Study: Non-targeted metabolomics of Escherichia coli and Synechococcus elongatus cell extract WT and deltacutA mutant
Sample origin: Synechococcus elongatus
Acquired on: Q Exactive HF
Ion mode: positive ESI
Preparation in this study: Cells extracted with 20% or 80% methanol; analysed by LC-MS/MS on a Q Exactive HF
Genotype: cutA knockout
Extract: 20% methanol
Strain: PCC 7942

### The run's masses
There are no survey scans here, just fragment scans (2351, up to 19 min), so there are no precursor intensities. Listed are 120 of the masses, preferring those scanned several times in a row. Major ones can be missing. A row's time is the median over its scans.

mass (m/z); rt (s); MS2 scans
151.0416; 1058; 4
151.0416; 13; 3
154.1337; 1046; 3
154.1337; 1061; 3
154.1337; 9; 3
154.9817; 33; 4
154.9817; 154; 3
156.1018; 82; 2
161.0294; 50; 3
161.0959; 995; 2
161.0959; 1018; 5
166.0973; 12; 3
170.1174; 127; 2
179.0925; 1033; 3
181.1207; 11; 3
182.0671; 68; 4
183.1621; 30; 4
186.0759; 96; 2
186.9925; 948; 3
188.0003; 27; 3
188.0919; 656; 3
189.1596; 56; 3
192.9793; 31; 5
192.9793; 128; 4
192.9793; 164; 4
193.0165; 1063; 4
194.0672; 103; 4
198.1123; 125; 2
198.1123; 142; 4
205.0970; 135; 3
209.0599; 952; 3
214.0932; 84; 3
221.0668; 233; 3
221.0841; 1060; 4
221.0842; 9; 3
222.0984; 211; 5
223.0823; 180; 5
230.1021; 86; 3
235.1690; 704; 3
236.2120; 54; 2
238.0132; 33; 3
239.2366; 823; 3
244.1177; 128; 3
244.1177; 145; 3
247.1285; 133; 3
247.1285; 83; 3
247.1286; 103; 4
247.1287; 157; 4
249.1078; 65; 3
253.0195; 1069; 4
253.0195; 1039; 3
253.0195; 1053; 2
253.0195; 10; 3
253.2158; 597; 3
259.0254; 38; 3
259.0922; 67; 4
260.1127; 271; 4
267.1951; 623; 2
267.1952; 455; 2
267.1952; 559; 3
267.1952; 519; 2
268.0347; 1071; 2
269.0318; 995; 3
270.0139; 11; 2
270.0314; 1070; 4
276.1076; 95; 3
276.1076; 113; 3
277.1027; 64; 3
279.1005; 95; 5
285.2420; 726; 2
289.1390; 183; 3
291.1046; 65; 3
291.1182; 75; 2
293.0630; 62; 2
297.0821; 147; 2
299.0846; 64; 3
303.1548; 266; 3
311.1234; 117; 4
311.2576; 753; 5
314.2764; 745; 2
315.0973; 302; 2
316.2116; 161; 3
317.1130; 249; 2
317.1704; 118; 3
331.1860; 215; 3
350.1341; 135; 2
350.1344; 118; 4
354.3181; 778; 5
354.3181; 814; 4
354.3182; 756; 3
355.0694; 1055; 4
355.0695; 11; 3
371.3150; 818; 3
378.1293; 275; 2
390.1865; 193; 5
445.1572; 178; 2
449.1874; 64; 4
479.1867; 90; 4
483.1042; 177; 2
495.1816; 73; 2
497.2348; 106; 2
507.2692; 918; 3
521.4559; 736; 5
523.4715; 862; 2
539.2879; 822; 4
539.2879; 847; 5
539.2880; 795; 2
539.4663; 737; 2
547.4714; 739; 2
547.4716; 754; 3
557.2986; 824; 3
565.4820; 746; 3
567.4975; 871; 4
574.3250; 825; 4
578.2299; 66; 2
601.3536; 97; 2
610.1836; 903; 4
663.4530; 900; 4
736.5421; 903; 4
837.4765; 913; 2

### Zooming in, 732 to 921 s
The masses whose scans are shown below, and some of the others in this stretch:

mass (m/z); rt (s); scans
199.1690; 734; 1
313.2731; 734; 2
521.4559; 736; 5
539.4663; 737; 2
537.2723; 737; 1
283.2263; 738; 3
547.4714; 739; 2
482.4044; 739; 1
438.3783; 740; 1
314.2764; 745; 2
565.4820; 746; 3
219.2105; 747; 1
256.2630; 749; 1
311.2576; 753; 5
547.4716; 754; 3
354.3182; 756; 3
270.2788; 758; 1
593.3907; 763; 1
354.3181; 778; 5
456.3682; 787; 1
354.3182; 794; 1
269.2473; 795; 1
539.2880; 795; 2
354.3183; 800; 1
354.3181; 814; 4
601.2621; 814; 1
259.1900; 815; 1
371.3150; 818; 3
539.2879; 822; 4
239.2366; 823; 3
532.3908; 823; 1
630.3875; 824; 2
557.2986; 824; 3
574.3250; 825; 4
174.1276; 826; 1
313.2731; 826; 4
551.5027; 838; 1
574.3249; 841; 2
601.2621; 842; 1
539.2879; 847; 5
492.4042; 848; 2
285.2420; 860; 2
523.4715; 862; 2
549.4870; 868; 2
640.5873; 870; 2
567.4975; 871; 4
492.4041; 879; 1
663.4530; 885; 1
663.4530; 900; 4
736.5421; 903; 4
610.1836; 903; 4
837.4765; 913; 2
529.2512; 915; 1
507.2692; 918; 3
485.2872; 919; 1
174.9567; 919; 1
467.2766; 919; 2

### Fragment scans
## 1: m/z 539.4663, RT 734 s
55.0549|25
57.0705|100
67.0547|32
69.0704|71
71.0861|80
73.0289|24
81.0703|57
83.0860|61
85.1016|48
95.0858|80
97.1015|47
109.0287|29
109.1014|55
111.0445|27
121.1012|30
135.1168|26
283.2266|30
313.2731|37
Ion C33H63O5+, likely [M+H]+ of C33H62O5; structure open. Likely class: Glycerolipids.
Annotated peaks: 313.2731: C19H37O3+ | 283.2266: C17H31O3+ | 135.1168: C10H15+ | 121.1012: C9H13+ | 111.0445: C6H7O2+ | 109.1014: C8H13+ | 109.0287: C6H5O2+ | 97.1015: C7H13+ | 95.0858: C7H11+ | 85.1016: C6H13+ | 83.0860: C6H11+ | 81.0703: C6H9+ | 73.0289: C3H5O2+ | 71.0861: C5H11+ | 69.0704: C5H9+ | 67.0547: C5H7+ | 57.0705: C4H9+ | 55.0549: C4H7+

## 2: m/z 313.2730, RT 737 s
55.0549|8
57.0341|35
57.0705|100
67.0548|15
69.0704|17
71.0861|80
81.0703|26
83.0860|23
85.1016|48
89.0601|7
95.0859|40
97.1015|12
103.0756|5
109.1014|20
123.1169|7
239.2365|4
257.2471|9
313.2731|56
Likely the lipid MG 16:0 (C19H38O4, [M+H-H2O]+).
Annotated peaks: 313.2731: C19H37O3+ precursor | 257.2471: C16H33O2+ loss of C3H4O | 239.2365: C16H31O+ loss of C3H6O2 | 123.1169: C9H15+ | 109.1014: C8H13+ | 103.0756: C5H11O2+ | 97.1015: C7H13+ | 95.0859: C7H11+ | 85.1016: C6H13+ | 83.0860: C6H11+ | 81.0703: C6H9+ | 71.0861: C5H11+ | 69.0704: C5H9+ | 67.0548: C5H7+ | 57.0705: C4H9+ | 57.0341: C3H5O+ | 55.0549: C4H7+

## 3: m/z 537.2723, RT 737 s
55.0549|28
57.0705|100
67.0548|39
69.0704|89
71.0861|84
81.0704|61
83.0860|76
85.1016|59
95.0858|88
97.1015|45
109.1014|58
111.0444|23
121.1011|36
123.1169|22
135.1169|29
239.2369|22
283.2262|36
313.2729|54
Fragments with one fitting formula: 135.1169 C10H15+, 123.1169 C9H15+, 121.1011 C9H13+, 111.0444 C6H7O2+, 109.1014 C8H13+, 97.1015 C7H13+, 95.0858 C7H11+, 85.1016 C6H13+, 83.0860 C6H11+, 81.0704 C6H9+. No confident formula. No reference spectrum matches.

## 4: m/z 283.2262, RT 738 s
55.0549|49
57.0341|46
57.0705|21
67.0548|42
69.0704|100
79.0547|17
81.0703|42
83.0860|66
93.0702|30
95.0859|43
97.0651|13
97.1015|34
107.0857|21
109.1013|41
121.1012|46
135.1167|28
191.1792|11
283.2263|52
Ion C17H31O3+, likely [M+H-H2O]+ of C17H32O4; structure open. Likely class: Glycerolipids.
Annotated peaks: 283.2263: C17H31O3+ precursor | 191.1792: C14H23+ loss of C3H8O3 | 135.1167: C10H15+ | 121.1012: C9H13+ | 109.1013: C8H13+ | 107.0857: C8H11+ | 97.1015: C7H13+ | 97.0651: C6H9O+ | 95.0859: C7H11+ | 93.0702: C7H9+ | 83.0860: C6H11+ | 81.0703: C6H9+ | 79.0547: C6H7+ | 69.0704: C5H9+ | 67.0548: C5H7+ | 57.0705: C4H9+ | 57.0341: C3H5O+ | 55.0549: C4H7+

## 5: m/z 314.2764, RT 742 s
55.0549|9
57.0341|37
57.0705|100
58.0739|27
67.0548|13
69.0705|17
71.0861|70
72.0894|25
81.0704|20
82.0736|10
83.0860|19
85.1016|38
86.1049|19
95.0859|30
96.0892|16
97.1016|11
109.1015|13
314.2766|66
Tentatively the lipid MG 16:0 (C19H38O4, [M+H-H2O]+). What was isolated is the M+1 isotope of that ion.

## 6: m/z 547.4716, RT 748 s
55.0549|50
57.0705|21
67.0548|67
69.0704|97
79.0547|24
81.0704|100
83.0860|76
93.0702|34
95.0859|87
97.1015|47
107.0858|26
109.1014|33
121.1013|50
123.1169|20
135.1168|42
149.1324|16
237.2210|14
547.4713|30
Ion C35H63O4+, likely [M+H-H2O]+ of C35H64O5; structure open. Likely class: Glycerolipids.
Annotated peaks: 547.4713: C35H63O4+ precursor | 237.2210: C16H29O+ | 149.1324: C11H17+ | 135.1168: C10H15+ | 123.1169: C9H15+ | 121.1013: C9H13+ | 109.1014: C8H13+ | 107.0858: C8H11+ | 97.1015: C7H13+ | 95.0859: C7H11+ | 93.0702: C7H9+ | 83.0860: C6H11+ | 81.0704: C6H9+ | 79.0547: C6H7+ | 69.0704: C5H9+ | 67.0548: C5H7+ | 57.0705: C4H9+ | 55.0549: C4H7+

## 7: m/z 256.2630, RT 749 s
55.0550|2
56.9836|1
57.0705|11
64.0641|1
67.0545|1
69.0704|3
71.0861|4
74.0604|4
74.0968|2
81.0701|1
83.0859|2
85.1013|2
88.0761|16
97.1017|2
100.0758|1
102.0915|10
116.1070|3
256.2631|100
Likely Palmitamide, CCCCCCCCCCCCCCCC(N)=O or a close isomer (C16H33NO, [M+H]+). Likely class: Fatty Acyls.
Annotated peaks: 256.2631: C16H34NO+ precursor | 116.1070: C6H14NO+ | 102.0915: C5H12NO+ | 100.0758: C5H10NO+ | 97.1017: C7H13+ | 88.0761: C4H10NO+ | 85.1013: C6H13+ | 83.0859: C6H11+ | 81.0701: C6H9+ | 74.0968: C4H12N+ | 74.0604: C3H8NO+ | 71.0861: C5H11+ | 69.0704: C5H9+ | 67.0545: C5H7+ | 57.0705: C4H9+ | 55.0550: C4H7+

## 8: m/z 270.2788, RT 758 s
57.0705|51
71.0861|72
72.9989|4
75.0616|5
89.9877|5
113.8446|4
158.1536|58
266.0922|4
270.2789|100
Ion C17H36NO+, likely [M+H]+ of C17H35NO; structure open.
Annotated peaks: 270.2789: C17H36NO+ precursor | 158.1536: C9H20NO+ | 71.0861: C5H11+ | 57.0705: C4H9+
Ranked candidates for C17H35NO [M+H]+: N,N-bis(2-ethylhexyl)formamide, CCCCC(CC)CN(C=O)CC(CC)CCCC: 28% | N,N-dioctylformamide, CCCCCCCCN(C=O)CCCCCCCC: 6% | N-octylnonanamide, CCCCCCCCNC(=O)CCCCCCCC: 4% | something else: 62%

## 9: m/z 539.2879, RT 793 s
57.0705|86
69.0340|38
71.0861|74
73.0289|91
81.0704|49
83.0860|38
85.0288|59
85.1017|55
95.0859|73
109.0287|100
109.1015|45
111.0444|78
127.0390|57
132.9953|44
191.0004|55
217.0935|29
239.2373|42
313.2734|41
Fragments with one fitting formula: 127.0390 C6H7O3+, 111.0444 C6H7O2+, 109.1015 C8H13+, 109.0287 C6H5O2+, 95.0859 C7H11+, 85.1017 C6H13+, 85.0288 C4H5O2+, 83.0860 C6H11+, 81.0704 C6H9+, 69.0340 C4H5O+. No confident formula. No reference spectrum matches.

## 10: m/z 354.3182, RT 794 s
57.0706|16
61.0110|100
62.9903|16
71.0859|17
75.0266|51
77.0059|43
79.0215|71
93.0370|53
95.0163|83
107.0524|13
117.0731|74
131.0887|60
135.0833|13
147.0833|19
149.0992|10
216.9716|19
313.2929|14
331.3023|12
Fragments with one fitting formula: 71.0859 C5H11+. No confident formula. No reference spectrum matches.

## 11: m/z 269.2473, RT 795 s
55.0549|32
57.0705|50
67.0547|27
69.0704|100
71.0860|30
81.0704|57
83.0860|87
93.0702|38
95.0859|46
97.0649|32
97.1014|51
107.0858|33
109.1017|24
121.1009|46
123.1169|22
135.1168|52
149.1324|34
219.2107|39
Ion formula C17H33O2+; adduct and structure open. Likely class: Fatty Acyls.
Annotated peaks: 219.2107: C16H27+ | 135.1168: C10H15+ | 123.1169: C9H15+ | 121.1009: C9H13+ | 109.1017: C8H13+ | 107.0858: C8H11+ | 97.1014: C7H13+ | 97.0649: C6H9O+ | 95.0859: C7H11+ | 93.0702: C7H9+ | 83.0860: C6H11+ | 81.0704: C6H9+ | 71.0860: C5H11+ | 69.0704: C5H9+ | 67.0547: C5H7+ | 57.0705: C4H9+ | 55.0549: C4H7+
Ranked candidates for C17H34O3 [M+H-H2O]+: methyl 7-hydroxyhexadecanoate, CCCCCCCCCC(O)CCCCCC(=O)OC: 7% | methyl 10-hydroxyhexadecanoate, CCCCCCC(O)CCCCCCCCC(=O)OC: 7% | methyl 8-hydroxyhexadecanoate, CCCCCCCCC(O)CCCCCCC(=O)OC: 6% | methyl 6-hydroxyhexadecanoate, CCCCCCCCCCC(O)CCCCC(=O)OC: 5% | methyl 9-hydroxyhexadecanoate, CCCCCCCC(O)CCCCCCCC(=O)OC: 3% | something else: 72%

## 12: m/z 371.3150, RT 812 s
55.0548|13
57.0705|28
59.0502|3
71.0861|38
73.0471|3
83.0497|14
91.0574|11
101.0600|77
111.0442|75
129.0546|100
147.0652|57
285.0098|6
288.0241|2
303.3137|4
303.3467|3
[M+H]+ of Di(2-ethylhexyl) adipate (C22H42O4); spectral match. CCCCC(CC)COC(=O)CCCCC(=O)OCC(CC)CCCC. (Lipids and lipid-like molecules / Fatty Acyls).
Annotated peaks: 147.0652: C6H11O4+ | 129.0546: C6H9O3+ | 111.0442: C6H7O2+ | 101.0600: C5H9O2+ | 83.0497: C5H7O+ | 71.0861: C5H11+ | 57.0705: C4H9+ from *CCCC | 55.0548: C4H7+

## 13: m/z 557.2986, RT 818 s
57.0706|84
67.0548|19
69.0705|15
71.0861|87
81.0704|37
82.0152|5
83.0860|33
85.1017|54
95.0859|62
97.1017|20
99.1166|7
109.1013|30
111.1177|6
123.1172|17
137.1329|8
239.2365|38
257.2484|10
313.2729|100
Ion formula C25H49O11S+; adduct and structure open. Likely class: Glycerolipids.
Annotated peaks: 257.2484: C16H33O2+ | 239.2365: C16H31O+ | 137.1329: C10H17+ | 123.1172: C9H15+ | 111.1177: C8H15+ | 109.1013: C8H13+ | 99.1166: C7H15+ | 97.1017: C7H13+ | 95.0859: C7H11+ | 85.1017: C6H13+ | 83.0860: C6H11+ | 81.0704: C6H9+ | 71.0861: C5H11+ | 69.0705: C5H9+ | 67.0548: C5H7+ | 57.0706: C4H9+

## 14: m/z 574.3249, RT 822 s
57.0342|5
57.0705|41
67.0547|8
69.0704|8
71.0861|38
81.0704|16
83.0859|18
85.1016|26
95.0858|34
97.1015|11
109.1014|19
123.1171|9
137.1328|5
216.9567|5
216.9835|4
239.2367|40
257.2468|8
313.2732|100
Tentatively the lipid SQMG 16:0 (C25H48O11S, [M+NH4]+).
Annotated peaks: 313.2732: C19H37O3+ | 257.2468: C16H33O2+ | 239.2367: C16H31O+ | 137.1328: C10H17+ | 123.1171: C9H15+ | 109.1014: C8H13+ | 97.1015: C7H13+ | 95.0858: C7H11+ | 85.1016: C6H13+ | 83.0859: C6H11+ | 81.0704: C6H9+ | 71.0861: C5H11+ | 69.0704: C5H9+ | 67.0547: C5H7+ | 57.0705: C4H9+ | 57.0342: C3H5O+

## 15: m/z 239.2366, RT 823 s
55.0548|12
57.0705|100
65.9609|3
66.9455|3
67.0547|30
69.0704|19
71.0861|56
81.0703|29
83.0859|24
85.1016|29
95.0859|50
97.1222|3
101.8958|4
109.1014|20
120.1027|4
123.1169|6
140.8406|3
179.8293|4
Ion formula C16H31O+; adduct and structure open. Likely class: Fatty Acyls.
Annotated peaks: 123.1169: C9H15+ | 109.1014: C8H13+ | 95.0859: C7H11+ | 85.1016: C6H13+ | 83.0859: C6H11+ | 81.0703: C6H9+ | 71.0861: C5H11+ | 69.0704: C5H9+ | 67.0547: C5H7+ | 57.0705: C4H9+ | 55.0548: C4H7+

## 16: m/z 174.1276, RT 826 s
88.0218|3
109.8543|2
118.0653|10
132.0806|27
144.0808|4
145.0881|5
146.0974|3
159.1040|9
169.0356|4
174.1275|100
Best structure, with high confidence: 2,2,4-Trimethyl-1,2-dihydroquinoline, CC1=CC(C)(C)Nc2ccccc21 (C12H15N, [M+H]+). Likely class: Quinolines and derivatives.
Annotated peaks: 174.1275: C12H16N+ precursor | 159.1040: C11H13N+• | 146.0974: C10H12N+ loss of C2H4 | 145.0881: C10H11N+• | 144.0808: C10H10N+ loss of C2H6 | 132.0806: C9H10N+ loss of C3H6 | 118.0653: C8H8N+ loss of C4H8
Ranked candidates for C12H15N [M+H]+: 2,2,4-Trimethyl-1,2-dihydroquinoline, CC1=CC(C)(C)Nc2ccccc21: 91% | something else: 9%

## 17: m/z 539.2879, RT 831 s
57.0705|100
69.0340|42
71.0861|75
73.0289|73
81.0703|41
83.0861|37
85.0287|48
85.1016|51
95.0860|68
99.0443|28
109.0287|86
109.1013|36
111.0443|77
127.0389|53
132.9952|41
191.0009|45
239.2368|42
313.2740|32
Ion formula C25H47O10S+; adduct and structure open. Another ion of the same compound would help confirm this.
Annotated peaks: 313.2740: C19H37O3+ | 239.2368: C16H31O+ | 191.0009: C6H7O5S+ | 132.9952: C4H5O3S+ | 127.0389: C6H7O3+ | 111.0443: C6H7O2+ | 109.1013: C8H13+ | 109.0287: C6H5O2+ | 99.0443: C5H7O2+ | 95.0860: C7H11+ | 85.1016: C6H13+ | 85.0287: C4H5O2+ | 83.0861: C6H11+ | 81.0703: C6H9+ | 73.0289: C3H5O2+ | 71.0861: C5H11+ | 69.0340: C4H5O+ | 57.0705: C4H9+

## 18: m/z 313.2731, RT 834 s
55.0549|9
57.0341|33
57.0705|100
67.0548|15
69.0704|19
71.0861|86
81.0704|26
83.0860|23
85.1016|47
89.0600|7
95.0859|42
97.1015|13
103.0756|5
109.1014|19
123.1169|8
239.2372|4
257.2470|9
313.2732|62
Likely the lipid MG 16:0 (C19H38O4, [M+H-H2O]+).
Annotated peaks: 313.2732: C19H37O3+ precursor | 257.2470: C16H33O2+ loss of C3H4O | 239.2372: C16H31O+ loss of C3H6O2 | 123.1169: C9H15+ | 109.1014: C8H13+ | 103.0756: C5H11O2+ | 97.1015: C7H13+ | 95.0859: C7H11+ | 85.1016: C6H13+ | 83.0860: C6H11+ | 81.0704: C6H9+ | 71.0861: C5H11+ | 69.0704: C5H9+ | 67.0548: C5H7+ | 57.0705: C4H9+ | 57.0341: C3H5O+ | 55.0549: C4H7+

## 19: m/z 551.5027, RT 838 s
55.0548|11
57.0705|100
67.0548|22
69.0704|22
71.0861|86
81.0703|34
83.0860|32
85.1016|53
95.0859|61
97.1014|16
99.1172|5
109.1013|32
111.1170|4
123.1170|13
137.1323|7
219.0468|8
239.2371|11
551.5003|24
Tentative composition C35H67O4+.
Annotated peaks: 551.5003: C35H67O4+ precursor | 239.2371: C16H31O+ | 137.1323: C10H17+ | 123.1170: C9H15+ | 111.1170: C8H15+ | 109.1013: C8H13+ | 99.1172: C7H15+ | 97.1014: C7H13+ | 95.0859: C7H11+ | 85.1016: C6H13+ | 83.0860: C6H11+ | 81.0703: C6H9+ | 71.0861: C5H11+ | 69.0704: C5H9+ | 67.0548: C5H7+ | 57.0705: C4H9+ | 55.0548: C4H7+

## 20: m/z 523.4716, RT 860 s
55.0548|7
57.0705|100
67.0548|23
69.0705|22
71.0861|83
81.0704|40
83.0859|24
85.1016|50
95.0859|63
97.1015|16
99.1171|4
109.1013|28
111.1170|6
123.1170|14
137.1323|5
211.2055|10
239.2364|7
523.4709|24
Ion C33H63O4+, likely [M+H-H2O]+ of C33H64O5; structure open. Likely class: Glycerolipids.
Annotated peaks: 523.4709: C33H63O4+ precursor | 239.2364: C16H31O+ | 211.2055: C14H27O+ | 137.1323: C10H17+ | 123.1170: C9H15+ | 111.1170: C8H15+ | 109.1013: C8H13+ | 97.1015: C7H13+ | 95.0859: C7H11+ | 85.1016: C6H13+ | 83.0859: C6H11+ | 81.0704: C6H9+ | 71.0861: C5H11+ | 69.0705: C5H9+ | 67.0548: C5H7+ | 57.0705: C4H9+ | 55.0548: C4H7+

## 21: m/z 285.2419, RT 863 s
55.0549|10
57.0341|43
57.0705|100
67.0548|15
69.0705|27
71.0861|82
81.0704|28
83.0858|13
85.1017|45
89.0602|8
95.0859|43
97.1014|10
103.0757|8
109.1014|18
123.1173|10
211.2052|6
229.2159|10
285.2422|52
Ion formula C17H33O3+; adduct and structure open. Likely class: Glycerolipids.
Annotated peaks: 285.2422: C17H33O3+ precursor | 229.2159: C14H29O2+ loss of C3H4O | 211.2052: C14H27O+ loss of C3H6O2 | 123.1173: C9H15+ | 109.1014: C8H13+ | 103.0757: C5H11O2+ | 97.1014: C7H13+ | 95.0859: C7H11+ | 85.1017: C6H13+ | 83.0858: C6H11+ | 81.0704: C6H9+ | 71.0861: C5H11+ | 69.0705: C5H9+ | 67.0548: C5H7+ | 57.0705: C4H9+ | 57.0341: C3H5O+ | 55.0549: C4H7+

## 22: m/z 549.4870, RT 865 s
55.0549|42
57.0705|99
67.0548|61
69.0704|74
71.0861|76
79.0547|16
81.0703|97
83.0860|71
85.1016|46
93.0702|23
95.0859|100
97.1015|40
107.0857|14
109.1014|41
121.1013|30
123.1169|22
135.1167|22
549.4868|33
Ion C35H65O4+, likely [M+H-H2O]+ of C35H66O5; structure open. Likely class: Glycerolipids.
Annotated peaks: 549.4868: C35H65O4+ precursor | 135.1167: C10H15+ | 123.1169: C9H15+ | 121.1013: C9H13+ | 109.1014: C8H13+ | 107.0857: C8H11+ | 97.1015: C7H13+ | 95.0859: C7H11+ | 93.0702: C7H9+ | 85.1016: C6H13+ | 83.0860: C6H11+ | 81.0703: C6H9+ | 79.0547: C6H7+ | 71.0861: C5H11+ | 69.0704: C5H9+ | 67.0548: C5H7+ | 57.0705: C4H9+ | 55.0549: C4H7+

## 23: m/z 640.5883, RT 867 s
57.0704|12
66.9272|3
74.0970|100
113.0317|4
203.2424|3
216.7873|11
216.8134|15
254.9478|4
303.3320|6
Ion formula C39H78NO5+; adduct and structure open.
Annotated peaks: 57.0704: C4H9+

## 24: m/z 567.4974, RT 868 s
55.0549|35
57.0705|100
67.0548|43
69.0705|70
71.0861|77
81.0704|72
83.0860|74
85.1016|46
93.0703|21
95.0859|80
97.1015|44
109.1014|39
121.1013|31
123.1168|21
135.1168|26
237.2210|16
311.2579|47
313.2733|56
Ion C35H67O5+, likely [M+H]+ of C35H66O5; structure open. Likely class: Glycerolipids.
Annotated peaks: 313.2733: C19H37O3+ | 311.2579: C19H35O3+ | 237.2210: C16H29O+ | 135.1168: C10H15+ | 123.1168: C9H15+ | 121.1013: C9H13+ | 109.1014: C8H13+ | 97.1015: C7H13+ | 95.0859: C7H11+ | 93.0703: C7H9+ | 85.1016: C6H13+ | 83.0860: C6H11+ | 81.0704: C6H9+ | 71.0861: C5H11+ | 69.0705: C5H9+ | 67.0548: C5H7+ | 57.0705: C4H9+ | 55.0549: C4H7+

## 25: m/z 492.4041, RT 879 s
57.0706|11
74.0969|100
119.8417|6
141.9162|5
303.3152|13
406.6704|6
Tentative composition C30H54NO4+.
Annotated peaks: 57.0706: C4H9+

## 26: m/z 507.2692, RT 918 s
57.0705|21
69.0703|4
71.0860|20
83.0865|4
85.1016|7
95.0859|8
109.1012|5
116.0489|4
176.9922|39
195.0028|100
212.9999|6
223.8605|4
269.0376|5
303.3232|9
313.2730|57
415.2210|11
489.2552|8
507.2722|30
[M+Na]+ of LPG 16:0, C22H45O9P.
Annotated peaks: 507.2722: C22H45NaO9P+ precursor | 313.2730: C19H37O3+ | 195.0028: C3H9NaO6P+ | 176.9922: C3H7NaO5P+ | 109.1012: C8H13+ | 95.0859: C7H11+ | 85.1016: C6H13+ | 83.0865: C6H11+ | 71.0860: C5H11+ | 69.0703: C5H9+ | 57.0705: C4H9+

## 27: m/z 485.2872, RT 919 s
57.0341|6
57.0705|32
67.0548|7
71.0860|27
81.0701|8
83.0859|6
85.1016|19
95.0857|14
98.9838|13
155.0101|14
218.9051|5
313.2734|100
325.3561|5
Comes out with scan 26, and the two masses fit one molecule, C22H45O9P, as [M+Na]+ there and [M+H]+ here. [M+H]+ of LPG 16:0, C22H45O9P.
Annotated peaks: 313.2734: C19H37O3+ | 155.0101: C3H8O5P+ | 98.9838: H4O4P+ | 95.0857: C7H11+ | 85.1016: C6H13+ | 83.0859: C6H11+ | 81.0701: C6H9+ | 71.0860: C5H11+ | 67.0548: C5H7+ | 57.0705: C4H9+ | 57.0341: C3H5O+

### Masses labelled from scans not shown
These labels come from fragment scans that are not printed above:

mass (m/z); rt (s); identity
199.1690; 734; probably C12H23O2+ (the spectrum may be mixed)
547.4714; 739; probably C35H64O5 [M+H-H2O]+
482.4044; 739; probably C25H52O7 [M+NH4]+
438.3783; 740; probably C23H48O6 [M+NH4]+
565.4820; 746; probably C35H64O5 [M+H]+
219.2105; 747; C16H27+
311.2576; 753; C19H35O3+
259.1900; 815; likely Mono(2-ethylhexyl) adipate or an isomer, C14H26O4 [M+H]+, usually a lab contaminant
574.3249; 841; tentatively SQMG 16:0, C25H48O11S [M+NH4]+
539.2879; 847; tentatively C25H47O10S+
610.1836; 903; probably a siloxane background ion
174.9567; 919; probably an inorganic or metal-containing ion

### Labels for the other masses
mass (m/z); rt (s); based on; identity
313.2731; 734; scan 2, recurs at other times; likely MG 16:0, C19H38O4 [M+H-H2O]+ (perhaps background, or a peak's tail)
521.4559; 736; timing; probably [M+H-H2O]+ of the molecule that gives 539.4663 (C33H62O5)
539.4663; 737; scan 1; probably C33H62O5 [M+H]+
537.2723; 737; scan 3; unlabelled
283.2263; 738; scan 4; probably C17H32O4 [M+H-H2O]+
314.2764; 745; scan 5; perhaps an isotope peak of C19H37O3+
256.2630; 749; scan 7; likely Palmitamide or an isomer, C16H33NO [M+H]+, usually a lab contaminant
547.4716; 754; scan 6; probably C35H64O5 [M+H-H2O]+
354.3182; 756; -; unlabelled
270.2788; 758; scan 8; probably C17H35NO [M+H]+
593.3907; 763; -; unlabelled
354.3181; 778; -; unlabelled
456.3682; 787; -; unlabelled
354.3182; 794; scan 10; unlabelled
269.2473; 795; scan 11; C17H33O2+
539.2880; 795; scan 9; unlabelled
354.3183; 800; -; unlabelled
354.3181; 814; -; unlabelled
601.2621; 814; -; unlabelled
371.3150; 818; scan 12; putatively Di(2-ethylhexyl) adipate, C22H42O4 [M+H]+, usually a lab contaminant
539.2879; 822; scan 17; probably C25H47O10S+
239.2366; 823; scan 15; C16H31O+
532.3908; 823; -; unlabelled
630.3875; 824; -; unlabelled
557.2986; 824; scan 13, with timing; probably [M+H]+ of the molecule that gives 574.3250 (tentatively SQMG 16:0)
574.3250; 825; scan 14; tentatively SQMG 16:0, C25H48O11S [M+NH4]+
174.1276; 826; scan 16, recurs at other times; 2,2,4-Trimethyl-1,2-dihydroquinoline, C12H15N [M+H]+, usually a lab contaminant (perhaps background, or a peak's tail)
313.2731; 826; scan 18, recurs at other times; likely MG 16:0, C19H38O4 [M+H-H2O]+ (perhaps background, or a peak's tail)
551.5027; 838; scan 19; tentatively C35H67O4+
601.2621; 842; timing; probably [M+2Na-H]+ of the molecule that gives 574.3249 (tentatively SQMG 16:0)
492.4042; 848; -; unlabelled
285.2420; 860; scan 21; C17H33O3+
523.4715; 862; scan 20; probably C33H64O5 [M+H-H2O]+
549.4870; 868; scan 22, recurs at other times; probably C35H66O5 [M+H-H2O]+ (perhaps background, or a peak's tail)
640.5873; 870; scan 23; C39H78NO5+
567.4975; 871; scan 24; probably C35H66O5 [M+H]+
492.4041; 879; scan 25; tentatively C30H54NO4+
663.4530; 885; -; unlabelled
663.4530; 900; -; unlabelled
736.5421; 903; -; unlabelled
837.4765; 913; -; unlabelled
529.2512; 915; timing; probably [M+2Na-H]+ of the molecule that gives 485.2872 (LPG 16:0)
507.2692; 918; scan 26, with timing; probably [M+Na]+ of the molecule that gives 485.2872 (LPG 16:0)
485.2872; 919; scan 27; LPG 16:0, C22H45O9P [M+H]+
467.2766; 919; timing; probably [M+H-H2O]+ of the molecule that gives 485.2872 (LPG 16:0)

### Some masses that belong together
- At 737 s, 2 masses probably come from one molecule, C33H62O5: 539.4663 [M+H]+ and 521.4559 [M+H-H2O]+.
- At 825 s, 2 masses probably come from one molecule, tentatively SQMG 16:0 (C25H48O11S): 574.3250 [M+NH4]+ and 557.2986 [M+H]+.
- At 841 s, 2 masses probably come from one molecule, tentatively SQMG 16:0 (C25H48O11S): 574.3249 [M+NH4]+ and 601.2621 [M+2Na-H]+.
- At 919 s, 4 masses probably come from one molecule, LPG 16:0 (C22H45O9P): 485.2872 [M+H]+, 507.2692 [M+Na]+, 467.2766 [M+H-H2O]+ and 529.2512 [M+2Na-H]+.